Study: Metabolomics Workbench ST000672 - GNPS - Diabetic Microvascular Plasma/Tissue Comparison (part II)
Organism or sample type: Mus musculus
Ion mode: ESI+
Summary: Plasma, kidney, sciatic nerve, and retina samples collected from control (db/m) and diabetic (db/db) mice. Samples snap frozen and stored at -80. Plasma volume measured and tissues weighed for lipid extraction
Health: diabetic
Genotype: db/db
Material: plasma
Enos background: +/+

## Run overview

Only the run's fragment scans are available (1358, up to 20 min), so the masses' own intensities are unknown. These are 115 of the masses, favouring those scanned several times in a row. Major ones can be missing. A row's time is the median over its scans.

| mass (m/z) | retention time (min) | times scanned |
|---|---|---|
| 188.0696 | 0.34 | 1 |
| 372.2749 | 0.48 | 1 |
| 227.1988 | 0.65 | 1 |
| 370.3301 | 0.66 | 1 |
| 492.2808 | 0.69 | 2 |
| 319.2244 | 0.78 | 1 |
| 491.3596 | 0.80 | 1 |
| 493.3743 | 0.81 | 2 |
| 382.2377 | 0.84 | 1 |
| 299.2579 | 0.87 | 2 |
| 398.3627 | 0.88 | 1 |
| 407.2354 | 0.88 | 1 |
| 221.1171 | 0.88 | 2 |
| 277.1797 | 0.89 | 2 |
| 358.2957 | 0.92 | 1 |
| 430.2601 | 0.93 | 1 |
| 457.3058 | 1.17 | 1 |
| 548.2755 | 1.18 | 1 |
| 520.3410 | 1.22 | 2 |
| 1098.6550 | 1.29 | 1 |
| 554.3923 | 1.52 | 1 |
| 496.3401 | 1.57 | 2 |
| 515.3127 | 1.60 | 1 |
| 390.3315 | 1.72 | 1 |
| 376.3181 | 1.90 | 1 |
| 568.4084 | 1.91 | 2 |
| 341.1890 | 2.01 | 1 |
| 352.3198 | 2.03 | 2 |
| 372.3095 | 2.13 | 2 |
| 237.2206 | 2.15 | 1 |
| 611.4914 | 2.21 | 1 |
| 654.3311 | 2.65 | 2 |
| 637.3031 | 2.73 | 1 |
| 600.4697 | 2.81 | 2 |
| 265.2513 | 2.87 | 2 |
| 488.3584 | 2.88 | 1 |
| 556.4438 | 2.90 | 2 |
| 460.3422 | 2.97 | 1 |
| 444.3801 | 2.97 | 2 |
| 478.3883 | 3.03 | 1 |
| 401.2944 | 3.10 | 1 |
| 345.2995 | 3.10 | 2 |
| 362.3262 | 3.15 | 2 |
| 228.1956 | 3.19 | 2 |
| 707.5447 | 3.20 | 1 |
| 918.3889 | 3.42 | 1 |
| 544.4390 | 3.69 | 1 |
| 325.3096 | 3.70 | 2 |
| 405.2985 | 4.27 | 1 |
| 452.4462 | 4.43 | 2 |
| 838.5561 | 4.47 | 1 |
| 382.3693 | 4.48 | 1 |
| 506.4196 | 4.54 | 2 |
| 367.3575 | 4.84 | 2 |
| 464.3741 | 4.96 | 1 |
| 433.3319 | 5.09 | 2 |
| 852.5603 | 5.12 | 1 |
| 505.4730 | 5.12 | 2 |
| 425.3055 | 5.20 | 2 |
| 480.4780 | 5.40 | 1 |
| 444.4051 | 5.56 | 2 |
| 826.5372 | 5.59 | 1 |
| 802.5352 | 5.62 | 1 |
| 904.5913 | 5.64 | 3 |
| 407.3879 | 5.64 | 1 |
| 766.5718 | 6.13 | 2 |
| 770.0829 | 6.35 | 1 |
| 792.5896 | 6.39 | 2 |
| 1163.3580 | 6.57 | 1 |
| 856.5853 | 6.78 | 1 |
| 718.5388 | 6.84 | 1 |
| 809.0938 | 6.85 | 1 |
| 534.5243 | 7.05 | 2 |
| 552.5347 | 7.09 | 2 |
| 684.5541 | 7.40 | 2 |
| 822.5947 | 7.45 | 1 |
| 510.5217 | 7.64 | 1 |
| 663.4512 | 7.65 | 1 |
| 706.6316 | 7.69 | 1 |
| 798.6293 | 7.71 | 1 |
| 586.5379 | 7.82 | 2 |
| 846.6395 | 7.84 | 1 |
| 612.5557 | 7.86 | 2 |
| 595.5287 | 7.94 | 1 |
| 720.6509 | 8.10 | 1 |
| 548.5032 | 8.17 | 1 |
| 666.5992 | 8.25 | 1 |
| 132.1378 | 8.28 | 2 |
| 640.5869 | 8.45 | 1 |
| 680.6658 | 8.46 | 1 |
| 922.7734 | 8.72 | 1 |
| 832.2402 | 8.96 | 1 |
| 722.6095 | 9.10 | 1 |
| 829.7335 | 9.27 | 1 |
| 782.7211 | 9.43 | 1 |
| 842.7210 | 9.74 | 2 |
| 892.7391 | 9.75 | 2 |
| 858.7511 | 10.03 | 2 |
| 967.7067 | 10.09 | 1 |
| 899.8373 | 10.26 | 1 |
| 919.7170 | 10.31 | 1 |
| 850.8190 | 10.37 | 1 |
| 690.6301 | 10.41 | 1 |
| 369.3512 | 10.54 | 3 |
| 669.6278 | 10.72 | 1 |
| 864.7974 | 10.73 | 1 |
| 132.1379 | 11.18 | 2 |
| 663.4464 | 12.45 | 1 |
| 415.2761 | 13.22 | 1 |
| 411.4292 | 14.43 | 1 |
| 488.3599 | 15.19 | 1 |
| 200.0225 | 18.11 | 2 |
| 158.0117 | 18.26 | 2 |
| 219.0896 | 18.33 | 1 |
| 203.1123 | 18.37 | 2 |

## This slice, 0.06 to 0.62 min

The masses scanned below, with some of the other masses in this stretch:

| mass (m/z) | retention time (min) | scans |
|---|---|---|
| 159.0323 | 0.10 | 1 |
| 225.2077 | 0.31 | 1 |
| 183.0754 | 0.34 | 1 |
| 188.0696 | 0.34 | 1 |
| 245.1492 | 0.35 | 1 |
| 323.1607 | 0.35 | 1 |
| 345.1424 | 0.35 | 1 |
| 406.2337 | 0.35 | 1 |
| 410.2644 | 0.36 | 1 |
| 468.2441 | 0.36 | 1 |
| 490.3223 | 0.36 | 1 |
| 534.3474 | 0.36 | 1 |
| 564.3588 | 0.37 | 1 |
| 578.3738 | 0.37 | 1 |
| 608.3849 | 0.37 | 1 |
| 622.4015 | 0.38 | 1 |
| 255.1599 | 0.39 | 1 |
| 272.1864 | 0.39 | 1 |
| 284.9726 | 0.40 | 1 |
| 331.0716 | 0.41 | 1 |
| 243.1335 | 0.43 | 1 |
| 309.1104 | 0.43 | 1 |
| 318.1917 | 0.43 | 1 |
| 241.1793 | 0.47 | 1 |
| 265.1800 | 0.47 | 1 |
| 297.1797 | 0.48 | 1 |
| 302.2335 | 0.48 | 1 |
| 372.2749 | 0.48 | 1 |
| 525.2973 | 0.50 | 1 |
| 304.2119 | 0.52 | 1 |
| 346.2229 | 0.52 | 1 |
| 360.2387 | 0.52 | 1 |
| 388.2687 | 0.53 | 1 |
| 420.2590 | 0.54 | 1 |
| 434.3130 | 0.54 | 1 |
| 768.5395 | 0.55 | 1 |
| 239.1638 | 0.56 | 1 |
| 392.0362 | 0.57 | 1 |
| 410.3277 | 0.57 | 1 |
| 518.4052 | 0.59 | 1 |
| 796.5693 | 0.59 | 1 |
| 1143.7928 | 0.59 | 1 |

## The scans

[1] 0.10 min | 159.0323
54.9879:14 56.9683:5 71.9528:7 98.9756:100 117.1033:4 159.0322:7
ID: Reads as inorganic or metal-containing ion. (p = 0.80)

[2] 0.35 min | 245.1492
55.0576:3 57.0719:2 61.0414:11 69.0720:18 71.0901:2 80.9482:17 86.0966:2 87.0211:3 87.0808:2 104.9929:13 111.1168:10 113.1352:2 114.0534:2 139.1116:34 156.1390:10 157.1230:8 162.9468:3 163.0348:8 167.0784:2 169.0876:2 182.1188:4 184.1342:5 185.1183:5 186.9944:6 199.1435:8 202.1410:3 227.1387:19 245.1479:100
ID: Precursor loses H2O to 227.1387, CH2O2 to 199.1435. Fragments with one fitting formula: 157.1230 C9H17O2+, 156.1390 C9H18NO+, 111.1168 C8H15+, 87.0808 C5H11O+, 86.0966 C5H12N+.

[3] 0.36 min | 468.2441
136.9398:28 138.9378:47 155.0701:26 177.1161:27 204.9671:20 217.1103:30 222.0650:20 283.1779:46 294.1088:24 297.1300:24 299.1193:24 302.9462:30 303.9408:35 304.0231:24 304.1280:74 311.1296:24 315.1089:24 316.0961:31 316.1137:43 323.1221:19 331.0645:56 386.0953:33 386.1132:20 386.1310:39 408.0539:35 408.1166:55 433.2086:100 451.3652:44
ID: Tentative composition C20H38NO11+. A better scan would help confirm this.

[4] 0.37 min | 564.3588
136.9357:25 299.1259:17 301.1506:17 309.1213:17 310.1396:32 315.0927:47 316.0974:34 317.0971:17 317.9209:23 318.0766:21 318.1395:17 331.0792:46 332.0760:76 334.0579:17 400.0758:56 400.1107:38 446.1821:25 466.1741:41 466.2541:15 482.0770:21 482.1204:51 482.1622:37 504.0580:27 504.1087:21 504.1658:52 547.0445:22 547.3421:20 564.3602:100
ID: Tentative composition C24H54NO13+. A better scan would help confirm this.

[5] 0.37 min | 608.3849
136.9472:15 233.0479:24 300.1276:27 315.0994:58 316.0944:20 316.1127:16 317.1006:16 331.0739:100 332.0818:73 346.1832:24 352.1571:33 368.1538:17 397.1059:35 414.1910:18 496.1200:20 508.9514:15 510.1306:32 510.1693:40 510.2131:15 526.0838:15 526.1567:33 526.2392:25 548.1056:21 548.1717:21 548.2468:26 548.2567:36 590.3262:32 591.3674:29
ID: Ion formula C26H58NO14+; adduct and structure open. A better scan would help confirm this.

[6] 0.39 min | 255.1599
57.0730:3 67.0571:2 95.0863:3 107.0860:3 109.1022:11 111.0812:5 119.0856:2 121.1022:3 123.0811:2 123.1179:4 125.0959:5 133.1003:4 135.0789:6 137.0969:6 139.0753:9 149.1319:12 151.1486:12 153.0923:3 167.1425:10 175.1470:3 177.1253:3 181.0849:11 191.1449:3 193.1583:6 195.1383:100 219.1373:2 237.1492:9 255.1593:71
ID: Fragment formulas: 195.1383 C12H19O2+, 151.1486 C11H19+, 149.1319 C11H17+. Ion C14H23O4+, likely [M+H]+ of C14H22O4; structure open. (p = 0.90)

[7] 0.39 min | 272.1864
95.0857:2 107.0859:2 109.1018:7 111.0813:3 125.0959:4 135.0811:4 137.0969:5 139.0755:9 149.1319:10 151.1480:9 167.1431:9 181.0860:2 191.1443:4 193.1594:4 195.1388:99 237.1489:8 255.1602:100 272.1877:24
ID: Comes out with scan 6, and together they fit one molecule, C14H22O4, as [M+H]+ there and [M+NH4]+ here. That would make the ion C14H26NO4+.
Ranked candidates for C14H22O4 [M+NH4]+:
  CCC1(C(C)C)OC(=O)C(=C(C)OC(C)=O)C1C: 0.17
  CC(C)(C)CC(C)(C)C1=CC(=O)OC1CC(=O)O: 0.06
  CCC1(CC)OC(=O)C(=C(C)OC(C)=O)C1(C)C: 0.05
  something else: 0.72

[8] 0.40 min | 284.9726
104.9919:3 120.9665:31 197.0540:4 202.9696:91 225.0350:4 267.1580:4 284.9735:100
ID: Reads as inorganic or metal-containing ion. (p = 0.80)

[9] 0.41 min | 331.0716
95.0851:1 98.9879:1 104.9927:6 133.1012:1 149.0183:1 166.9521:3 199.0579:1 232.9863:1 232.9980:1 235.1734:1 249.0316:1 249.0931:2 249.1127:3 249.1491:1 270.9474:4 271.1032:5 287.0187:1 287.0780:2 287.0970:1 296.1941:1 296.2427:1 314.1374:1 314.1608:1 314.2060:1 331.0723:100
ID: Fragments with one fitting formula: 133.1012 C10H13+, 95.0851 C7H11+.

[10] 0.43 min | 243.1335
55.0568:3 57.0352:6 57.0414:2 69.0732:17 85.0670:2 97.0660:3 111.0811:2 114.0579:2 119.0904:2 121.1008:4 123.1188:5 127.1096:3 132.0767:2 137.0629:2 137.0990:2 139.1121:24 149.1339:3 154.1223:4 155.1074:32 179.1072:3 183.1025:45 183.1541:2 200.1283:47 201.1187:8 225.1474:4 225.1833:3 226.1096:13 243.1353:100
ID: Peaks explained: 200.1283 C10H18NO3+, 183.1025 C10H15O3+, 155.1074 C9H15O2+. Ion C11H19N2O4+, likely [M+H]+ of C11H18N2O4; structure open. (p = 0.71).
Ranked candidates for C11H18N2O4 [M+H]+:
  5-(2-hydroxyethyl)-5-pentyl-1,3-diazinane-2,4,6-trione, CCCCCC1(CCO)C(=O)NC(=O)NC1=O: 0.10
  CC(C)CCC1(CCO)C(=O)NC(=O)NC1=O: 0.09
  3'-Hydroxypentobarbital, CCC1(C(C)CC(C)O)C(=O)NC(=O)NC1=O: 0.07
  5-ethyl-5-(5-hydroxypentan-2-yl)-1,3-diazinane-2,4,6-trione, CCC1(C(C)CCCO)C(=O)NC(=O)NC1=O: 0.06
  something else: 0.68

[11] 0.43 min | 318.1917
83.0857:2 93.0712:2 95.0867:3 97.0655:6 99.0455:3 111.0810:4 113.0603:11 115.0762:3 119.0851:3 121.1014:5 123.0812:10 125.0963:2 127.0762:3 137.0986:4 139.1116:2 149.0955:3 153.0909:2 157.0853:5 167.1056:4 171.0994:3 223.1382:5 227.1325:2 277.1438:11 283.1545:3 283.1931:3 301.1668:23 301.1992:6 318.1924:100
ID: Tentative composition C15H28NO6+. The call may need more than this one scan. (p = 0.64)

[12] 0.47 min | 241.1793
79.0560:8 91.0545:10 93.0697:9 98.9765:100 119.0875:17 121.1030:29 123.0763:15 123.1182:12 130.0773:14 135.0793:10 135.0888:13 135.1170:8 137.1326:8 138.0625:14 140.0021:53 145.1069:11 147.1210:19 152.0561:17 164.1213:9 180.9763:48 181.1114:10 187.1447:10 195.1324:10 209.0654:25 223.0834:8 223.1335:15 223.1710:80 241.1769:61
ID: Tentative composition C14H25O3+. The call may need more than this one scan.

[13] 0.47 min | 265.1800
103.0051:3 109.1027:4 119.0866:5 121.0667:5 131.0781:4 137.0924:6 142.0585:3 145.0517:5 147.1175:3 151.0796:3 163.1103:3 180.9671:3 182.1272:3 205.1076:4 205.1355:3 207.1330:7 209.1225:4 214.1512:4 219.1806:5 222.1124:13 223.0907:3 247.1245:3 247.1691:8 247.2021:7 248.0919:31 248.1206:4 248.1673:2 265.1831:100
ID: Fragments: 247.1691 C16H23O2+, 147.1175 C11H15+, 119.0866 C9H11+. Tentative composition C16H25O3+.

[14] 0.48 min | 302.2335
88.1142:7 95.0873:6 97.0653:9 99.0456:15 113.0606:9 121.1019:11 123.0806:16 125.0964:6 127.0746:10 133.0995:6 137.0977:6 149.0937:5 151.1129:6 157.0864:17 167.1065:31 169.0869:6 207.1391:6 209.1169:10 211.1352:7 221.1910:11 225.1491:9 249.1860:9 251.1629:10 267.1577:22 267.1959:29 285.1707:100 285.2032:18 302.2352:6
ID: Precursor loses H2O + NH3 to 267.1959. Fragments with one fitting formula: 113.0606 C6H9O2+, 97.0653 C6H9O+.

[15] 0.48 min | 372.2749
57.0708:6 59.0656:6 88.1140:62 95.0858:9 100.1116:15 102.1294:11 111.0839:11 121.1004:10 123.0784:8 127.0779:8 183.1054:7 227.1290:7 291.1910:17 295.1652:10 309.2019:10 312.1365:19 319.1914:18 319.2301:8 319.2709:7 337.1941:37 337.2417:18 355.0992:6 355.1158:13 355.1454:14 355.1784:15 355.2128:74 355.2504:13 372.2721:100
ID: Precursor loses NH3 to 355.2504. Fragments with one fitting formula: 100.1116 C6H14N+, 95.0858 C7H11+, 57.0708 C4H9+.

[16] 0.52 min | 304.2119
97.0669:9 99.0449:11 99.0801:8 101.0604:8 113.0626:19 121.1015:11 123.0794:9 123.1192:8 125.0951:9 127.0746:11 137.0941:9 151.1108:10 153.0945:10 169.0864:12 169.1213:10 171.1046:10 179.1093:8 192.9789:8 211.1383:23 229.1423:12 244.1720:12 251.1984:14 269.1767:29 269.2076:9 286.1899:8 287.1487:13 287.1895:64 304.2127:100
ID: Precursor loses H2O + NH3 to 269.1767. Fragments with one fitting formula: 101.0604 C5H9O2+, 99.0449 C5H7O2+.

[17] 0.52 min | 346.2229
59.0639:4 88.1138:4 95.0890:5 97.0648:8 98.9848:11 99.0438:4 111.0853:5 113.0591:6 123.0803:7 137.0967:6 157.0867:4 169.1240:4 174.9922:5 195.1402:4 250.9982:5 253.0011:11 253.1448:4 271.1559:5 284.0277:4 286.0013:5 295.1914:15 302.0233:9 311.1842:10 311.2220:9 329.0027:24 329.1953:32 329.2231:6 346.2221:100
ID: Tentative composition C17H32NO6+. The call may need more than this one scan.

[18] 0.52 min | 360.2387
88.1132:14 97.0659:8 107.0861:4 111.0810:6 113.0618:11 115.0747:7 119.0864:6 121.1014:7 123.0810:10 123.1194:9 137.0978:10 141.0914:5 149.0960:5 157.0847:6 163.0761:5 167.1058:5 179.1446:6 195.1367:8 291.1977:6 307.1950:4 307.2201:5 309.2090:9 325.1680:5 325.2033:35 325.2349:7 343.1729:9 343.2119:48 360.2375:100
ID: Ranked ion formulas (unconfirmed): C18H34NO6+, score 0.83. Assuming C18H34NO6+: assigned ions: 343.2119 C18H31O6+, 325.2033 C18H29O5+, 123.0810 C8H11O+, 97.0659 C6H9O+. Precursor loses NH3 to 343.2119, H2O + NH3 to 325.2033.

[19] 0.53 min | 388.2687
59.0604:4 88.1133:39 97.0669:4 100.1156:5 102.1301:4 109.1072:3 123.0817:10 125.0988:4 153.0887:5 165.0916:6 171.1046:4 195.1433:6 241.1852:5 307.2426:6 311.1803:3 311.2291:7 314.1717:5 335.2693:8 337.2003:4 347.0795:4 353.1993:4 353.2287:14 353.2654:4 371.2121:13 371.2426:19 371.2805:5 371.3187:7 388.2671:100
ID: Precursor loses NH3 to 371.2426. Fragments with one fitting formula: 59.0604 C2H7N2+.

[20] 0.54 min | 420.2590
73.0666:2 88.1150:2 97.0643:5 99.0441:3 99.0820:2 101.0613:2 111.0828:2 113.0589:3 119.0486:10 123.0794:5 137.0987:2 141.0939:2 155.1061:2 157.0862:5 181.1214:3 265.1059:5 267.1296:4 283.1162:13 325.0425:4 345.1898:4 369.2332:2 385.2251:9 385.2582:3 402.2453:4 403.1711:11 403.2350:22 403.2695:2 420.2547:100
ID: Precursor loses NH3 to 403.2350.

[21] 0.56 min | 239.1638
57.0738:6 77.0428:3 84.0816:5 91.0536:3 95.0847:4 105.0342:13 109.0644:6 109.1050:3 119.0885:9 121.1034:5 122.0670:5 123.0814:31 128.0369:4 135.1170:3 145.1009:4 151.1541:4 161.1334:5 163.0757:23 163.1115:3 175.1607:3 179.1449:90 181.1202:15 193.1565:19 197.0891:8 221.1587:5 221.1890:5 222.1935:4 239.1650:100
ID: Ion formula C14H23O3+; adduct and structure open. A better scan would help confirm this.

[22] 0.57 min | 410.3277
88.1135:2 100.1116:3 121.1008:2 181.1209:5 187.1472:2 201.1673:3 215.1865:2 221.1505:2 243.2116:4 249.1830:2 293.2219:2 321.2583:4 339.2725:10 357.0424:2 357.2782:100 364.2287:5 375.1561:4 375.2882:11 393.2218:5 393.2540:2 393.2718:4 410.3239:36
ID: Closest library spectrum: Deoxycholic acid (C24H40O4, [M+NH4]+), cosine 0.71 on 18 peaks; too weak to name it. Ranked ion formulas (unconfirmed): C24H44NO4+, score 0.56. Assuming C24H44NO4+: peaks explained: 375.2882 C24H39O3+, 357.2782 C24H37O2+.

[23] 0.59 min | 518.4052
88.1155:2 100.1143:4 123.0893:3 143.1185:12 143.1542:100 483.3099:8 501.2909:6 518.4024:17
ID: Fragments with one fitting formula: 143.1542 C8H19N2+, 143.1185 C7H15N2O+.

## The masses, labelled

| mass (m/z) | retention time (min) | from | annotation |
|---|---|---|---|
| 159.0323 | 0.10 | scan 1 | probably an inorganic or metal-containing ion |
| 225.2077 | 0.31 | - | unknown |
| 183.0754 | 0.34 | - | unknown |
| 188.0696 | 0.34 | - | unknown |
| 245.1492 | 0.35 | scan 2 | unknown |
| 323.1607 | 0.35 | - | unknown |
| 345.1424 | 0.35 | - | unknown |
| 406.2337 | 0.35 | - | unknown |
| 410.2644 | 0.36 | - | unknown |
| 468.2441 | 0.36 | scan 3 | tentatively C20H38NO11+ |
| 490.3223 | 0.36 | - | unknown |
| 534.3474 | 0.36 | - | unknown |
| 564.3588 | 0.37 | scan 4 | tentatively C24H54NO13+ |
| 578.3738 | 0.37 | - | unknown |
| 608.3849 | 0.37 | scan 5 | probably C26H58NO14+ |
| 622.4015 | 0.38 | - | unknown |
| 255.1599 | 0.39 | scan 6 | probably C14H22O4 [M+H]+ |
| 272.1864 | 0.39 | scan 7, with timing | probably [M+NH4]+ of the molecule that gives 255.1599 (C14H22O4) |
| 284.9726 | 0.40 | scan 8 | probably an inorganic or metal-containing ion |
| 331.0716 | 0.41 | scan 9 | unknown |
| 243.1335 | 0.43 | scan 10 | probably C11H18N2O4 [M+H]+ |
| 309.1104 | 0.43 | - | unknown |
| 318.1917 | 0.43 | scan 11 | tentatively C15H28NO6+ |
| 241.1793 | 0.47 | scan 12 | tentatively C14H25O3+ |
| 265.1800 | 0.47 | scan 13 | tentatively C16H25O3+ |
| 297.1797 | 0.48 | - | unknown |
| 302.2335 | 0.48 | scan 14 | unknown |
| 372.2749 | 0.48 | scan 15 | unknown |
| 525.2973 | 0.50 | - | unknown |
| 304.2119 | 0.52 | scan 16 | unknown |
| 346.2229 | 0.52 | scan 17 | tentatively C17H32NO6+ |
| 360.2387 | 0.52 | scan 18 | unknown |
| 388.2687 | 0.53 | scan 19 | unknown |
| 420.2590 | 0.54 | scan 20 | unknown |
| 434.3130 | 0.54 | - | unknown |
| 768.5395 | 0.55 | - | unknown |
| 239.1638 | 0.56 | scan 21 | probably C14H23O3+ |
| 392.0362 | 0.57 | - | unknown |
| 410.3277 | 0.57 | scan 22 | unknown |
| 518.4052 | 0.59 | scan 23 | unknown |
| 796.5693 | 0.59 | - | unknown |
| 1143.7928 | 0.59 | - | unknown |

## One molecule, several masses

- At 0.39 min, 2 masses probably come from one molecule, C14H22O4: 255.1599 [M+H]+ and 272.1864 [M+NH4]+.